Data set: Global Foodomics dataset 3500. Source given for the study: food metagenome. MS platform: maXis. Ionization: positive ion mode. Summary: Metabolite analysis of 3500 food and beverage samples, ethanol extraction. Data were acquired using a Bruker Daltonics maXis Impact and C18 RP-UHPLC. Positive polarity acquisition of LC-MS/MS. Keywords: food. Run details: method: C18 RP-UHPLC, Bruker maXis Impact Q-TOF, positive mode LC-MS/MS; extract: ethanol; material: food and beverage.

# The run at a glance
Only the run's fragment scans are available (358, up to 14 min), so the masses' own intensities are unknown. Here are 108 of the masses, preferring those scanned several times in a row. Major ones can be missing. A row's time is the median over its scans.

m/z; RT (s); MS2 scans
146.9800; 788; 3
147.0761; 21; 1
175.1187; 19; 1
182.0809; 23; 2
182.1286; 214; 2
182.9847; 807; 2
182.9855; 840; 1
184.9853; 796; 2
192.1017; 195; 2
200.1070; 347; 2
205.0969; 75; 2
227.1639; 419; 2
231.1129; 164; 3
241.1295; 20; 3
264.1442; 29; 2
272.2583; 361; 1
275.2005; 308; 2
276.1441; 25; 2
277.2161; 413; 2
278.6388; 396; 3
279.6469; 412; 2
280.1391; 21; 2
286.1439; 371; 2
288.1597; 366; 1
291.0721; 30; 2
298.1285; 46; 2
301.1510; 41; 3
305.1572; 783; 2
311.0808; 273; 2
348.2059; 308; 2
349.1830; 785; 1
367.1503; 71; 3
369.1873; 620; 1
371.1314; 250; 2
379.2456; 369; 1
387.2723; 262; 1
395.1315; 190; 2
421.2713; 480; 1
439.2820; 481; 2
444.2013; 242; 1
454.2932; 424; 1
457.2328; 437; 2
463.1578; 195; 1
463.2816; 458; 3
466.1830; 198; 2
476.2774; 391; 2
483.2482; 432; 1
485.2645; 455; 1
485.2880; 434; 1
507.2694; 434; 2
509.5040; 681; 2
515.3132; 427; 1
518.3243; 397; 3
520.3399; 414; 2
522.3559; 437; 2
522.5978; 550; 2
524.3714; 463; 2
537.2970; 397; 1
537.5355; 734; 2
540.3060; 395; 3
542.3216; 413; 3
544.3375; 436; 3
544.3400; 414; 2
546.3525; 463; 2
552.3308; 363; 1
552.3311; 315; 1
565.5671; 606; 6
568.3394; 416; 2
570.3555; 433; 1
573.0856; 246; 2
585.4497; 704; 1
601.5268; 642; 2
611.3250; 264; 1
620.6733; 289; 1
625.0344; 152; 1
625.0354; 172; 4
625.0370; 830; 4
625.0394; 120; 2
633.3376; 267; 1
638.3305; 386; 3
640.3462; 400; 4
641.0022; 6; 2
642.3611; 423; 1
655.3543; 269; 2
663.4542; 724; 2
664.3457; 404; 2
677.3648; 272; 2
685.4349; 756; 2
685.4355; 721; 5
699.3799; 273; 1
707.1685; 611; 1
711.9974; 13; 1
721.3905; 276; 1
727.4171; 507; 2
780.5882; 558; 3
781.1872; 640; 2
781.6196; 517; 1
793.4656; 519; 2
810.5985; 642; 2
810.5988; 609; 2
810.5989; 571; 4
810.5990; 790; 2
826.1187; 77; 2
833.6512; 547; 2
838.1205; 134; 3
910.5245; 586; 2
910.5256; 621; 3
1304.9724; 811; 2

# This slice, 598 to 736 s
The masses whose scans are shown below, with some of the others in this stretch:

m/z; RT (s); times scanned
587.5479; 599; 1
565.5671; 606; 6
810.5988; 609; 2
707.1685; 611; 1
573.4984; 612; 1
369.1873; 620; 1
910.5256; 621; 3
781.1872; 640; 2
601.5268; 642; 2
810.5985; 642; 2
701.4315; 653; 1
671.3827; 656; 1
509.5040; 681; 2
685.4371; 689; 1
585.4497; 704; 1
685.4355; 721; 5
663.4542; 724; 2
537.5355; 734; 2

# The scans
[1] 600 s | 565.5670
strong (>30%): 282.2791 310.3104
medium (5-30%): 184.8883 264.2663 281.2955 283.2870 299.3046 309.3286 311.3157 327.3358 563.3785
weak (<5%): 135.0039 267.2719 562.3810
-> Tentatively N-[2-(hexadecanoylamino)ethyl]octadecanamide, CCCCCCCCCCCCCCCCCC(=O)NCCNC(=O)CCCCCCCCCCCCCCC or a related isomer (C36H72N2O2, [M+H]+). Estimated probability 0.52. Likely class: Fatty Acyls.
Peak assignments: 281.2955: C18H37N2+; 282.2791: C18H36NO+; 299.3046: C18H39N2O+; 310.3104: C20H40NO+; 327.3358: C20H43N2O+
Possible structures for C36H72N2O2 [M+H]+ (probability): N-[2-(hexadecanoylamino)ethyl]octadecanamide, CCCCCCCCCCCCCCCCCC(=O)NCCNC(=O)CCCCCCCCCCCCCCC (43%); none of these (57%)

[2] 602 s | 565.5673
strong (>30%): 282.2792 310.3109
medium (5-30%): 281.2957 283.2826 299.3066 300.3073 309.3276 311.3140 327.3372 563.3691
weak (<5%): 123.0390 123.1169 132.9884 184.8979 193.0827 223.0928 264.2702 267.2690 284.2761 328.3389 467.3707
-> Tentatively N-[2-(hexadecanoylamino)ethyl]octadecanamide, CCCCCCCCCCCCCCCCCC(=O)NCCNC(=O)CCCCCCCCCCCCCCC or a related isomer (C36H72N2O2, [M+H]+). Estimated probability 0.52. Likely class: Fatty Acyls.
Peak assignments: 281.2957: C18H37N2+; 282.2792: C18H36NO+; 310.3109: C20H40NO+; 327.3372: C20H43N2O+
Possible structures for C36H72N2O2 [M+H]+ (probability): N-[2-(hexadecanoylamino)ethyl]octadecanamide, CCCCCCCCCCCCCCCCCC(=O)NCCNC(=O)CCCCCCCCCCCCCCC (43%); none of these (57%)

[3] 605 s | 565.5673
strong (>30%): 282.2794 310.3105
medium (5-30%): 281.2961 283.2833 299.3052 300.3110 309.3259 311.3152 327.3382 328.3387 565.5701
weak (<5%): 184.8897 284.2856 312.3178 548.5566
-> Tentatively N-[2-(hexadecanoylamino)ethyl]octadecanamide, CCCCCCCCCCCCCCCCCC(=O)NCCNC(=O)CCCCCCCCCCCCCCC or a related isomer (C36H72N2O2, [M+H]+). Estimated probability 0.52.
Peak assignments: 282.2794: C18H36NO+; 299.3052: C18H39N2O+; 309.3259: C20H41N2+; 310.3105: C20H40NO+; 565.5701: C36H73N2O2+ (precursor)
Possible structures for C36H72N2O2 [M+H]+ (probability): N-[2-(hexadecanoylamino)ethyl]octadecanamide, CCCCCCCCCCCCCCCCCC(=O)NCCNC(=O)CCCCCCCCCCCCCCC (43%); none of these (57%)

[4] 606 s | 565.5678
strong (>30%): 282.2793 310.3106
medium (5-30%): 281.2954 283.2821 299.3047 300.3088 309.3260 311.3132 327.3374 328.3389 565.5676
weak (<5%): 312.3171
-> Tentatively N-[2-(hexadecanoylamino)ethyl]octadecanamide, CCCCCCCCCCCCCCCCCC(=O)NCCNC(=O)CCCCCCCCCCCCCCC or a related isomer (C36H72N2O2, [M+H]+). Estimated probability 0.52.
Peak assignments: 281.2954: C18H37N2+; 282.2793: C18H36NO+; 299.3047: C18H39N2O+; 309.3260: C20H41N2+; 310.3106: C20H40NO+; 327.3374: C20H43N2O+; 565.5676: C36H73N2O2+ (precursor)
Possible structures for C36H72N2O2 [M+H]+ (probability): N-[2-(hexadecanoylamino)ethyl]octadecanamide, CCCCCCCCCCCCCCCCCC(=O)NCCNC(=O)CCCCCCCCCCCCCCC (43%); none of these (57%)

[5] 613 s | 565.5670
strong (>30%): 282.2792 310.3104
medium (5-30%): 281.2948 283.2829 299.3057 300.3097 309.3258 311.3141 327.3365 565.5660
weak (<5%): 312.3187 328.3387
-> Tentatively N-[2-(hexadecanoylamino)ethyl]octadecanamide, CCCCCCCCCCCCCCCCCC(=O)NCCNC(=O)CCCCCCCCCCCCCCC or a related isomer (C36H72N2O2, [M+H]+). Estimated probability 0.52.
Peak assignments: 281.2948: C18H37N2+; 282.2792: C18H36NO+; 299.3057: C18H39N2O+; 309.3258: C20H41N2+; 310.3104: C20H40NO+; 327.3365: C20H43N2O+; 565.5660: C36H73N2O2+ (precursor)
Possible structures for C36H72N2O2 [M+H]+ (probability): N-[2-(hexadecanoylamino)ethyl]octadecanamide, CCCCCCCCCCCCCCCCCC(=O)NCCNC(=O)CCCCCCCCCCCCCCC (43%); none of these (57%)

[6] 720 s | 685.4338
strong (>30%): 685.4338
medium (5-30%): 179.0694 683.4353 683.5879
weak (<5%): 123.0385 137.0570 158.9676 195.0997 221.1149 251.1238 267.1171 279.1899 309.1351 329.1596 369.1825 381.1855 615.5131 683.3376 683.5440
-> Tentative composition C42H63NaO4P+. This ion alone may not settle the call.

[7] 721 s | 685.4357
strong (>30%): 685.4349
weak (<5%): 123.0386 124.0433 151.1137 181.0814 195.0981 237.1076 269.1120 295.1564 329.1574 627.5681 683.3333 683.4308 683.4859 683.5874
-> The ion is C42H63NaO4P+. This ion alone may not settle the call.

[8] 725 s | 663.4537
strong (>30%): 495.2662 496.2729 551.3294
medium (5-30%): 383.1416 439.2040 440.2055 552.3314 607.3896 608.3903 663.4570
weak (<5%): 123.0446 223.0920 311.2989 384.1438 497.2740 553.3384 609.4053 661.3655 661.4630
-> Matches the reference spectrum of Tris(2,4-di-tert-butylphenyl)phosphate. Formula C42H63O4P, ion [M+H]+, structure c1(C(C)(C)C)ccc(OP(=O)(Oc2ccc(C(C)(C)C)cc2C(C)(C)C)Oc2ccc(C(C)(C)C)cc2C(C)(C)C)c(C(C)(C)C)c1.
Peak assignments: 439.2040: C26H32O4P+; 495.2662: C30H40O4P+ loss of C12H24; 496.2729: C30H41O4P+•; 551.3294: C34H48O4P+ loss of C8H16; 607.3896: C38H56O4P+ loss of C4H8; 663.4570: C42H64O4P+ (precursor)

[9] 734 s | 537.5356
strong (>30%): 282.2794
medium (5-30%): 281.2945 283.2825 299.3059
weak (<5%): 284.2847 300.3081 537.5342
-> Tentatively N-[2-(hexadecanoylamino)ethyl]hexadecanamide, CCCCCCCCCCCCCCCC(=O)NCCNC(=O)CCCCCCCCCCCCCCC or a related isomer (C34H68N2O2, [M+H]+). Estimated probability 0.68.
Peak assignments: 281.2945: C18H37N2+; 282.2794: C18H36NO+; 299.3059: C18H39N2O+; 537.5342: C34H69N2O2+ (precursor)

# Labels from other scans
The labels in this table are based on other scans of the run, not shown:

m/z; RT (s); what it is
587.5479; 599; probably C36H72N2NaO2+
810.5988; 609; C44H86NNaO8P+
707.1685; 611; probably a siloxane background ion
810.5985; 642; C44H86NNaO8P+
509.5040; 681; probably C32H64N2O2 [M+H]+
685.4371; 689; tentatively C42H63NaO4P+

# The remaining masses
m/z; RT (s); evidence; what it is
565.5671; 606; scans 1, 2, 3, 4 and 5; tentatively N-[2-(hexadecanoylamino)ethyl]octadecanamide or an isomer, C36H72N2O2 [M+H]+, usually a lab contaminant
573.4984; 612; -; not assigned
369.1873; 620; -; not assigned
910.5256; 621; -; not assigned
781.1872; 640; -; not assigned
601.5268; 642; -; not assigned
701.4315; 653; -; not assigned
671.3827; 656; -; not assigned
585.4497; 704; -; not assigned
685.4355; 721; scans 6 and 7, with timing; probably [M+Na]+ of the molecule that gives 663.4542 (putatively Tris(2,4-di-tert-butylphenyl)phosphate), usually a lab contaminant
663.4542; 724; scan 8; putatively Tris(2,4-di-tert-butylphenyl)phosphate, C42H63O4P [M+H]+, usually a lab contaminant
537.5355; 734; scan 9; tentatively N-[2-(hexadecanoylamino)ethyl]hexadecanamide or an isomer, C34H68N2O2 [M+H]+, usually a lab contaminant

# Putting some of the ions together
- At 724 s, 2 masses probably come from one molecule, putatively Tris(2,4-di-tert-butylphenyl)phosphate (C42H63O4P), usually a lab contaminant: 663.4542 [M+H]+ and 685.4355 [M+Na]+.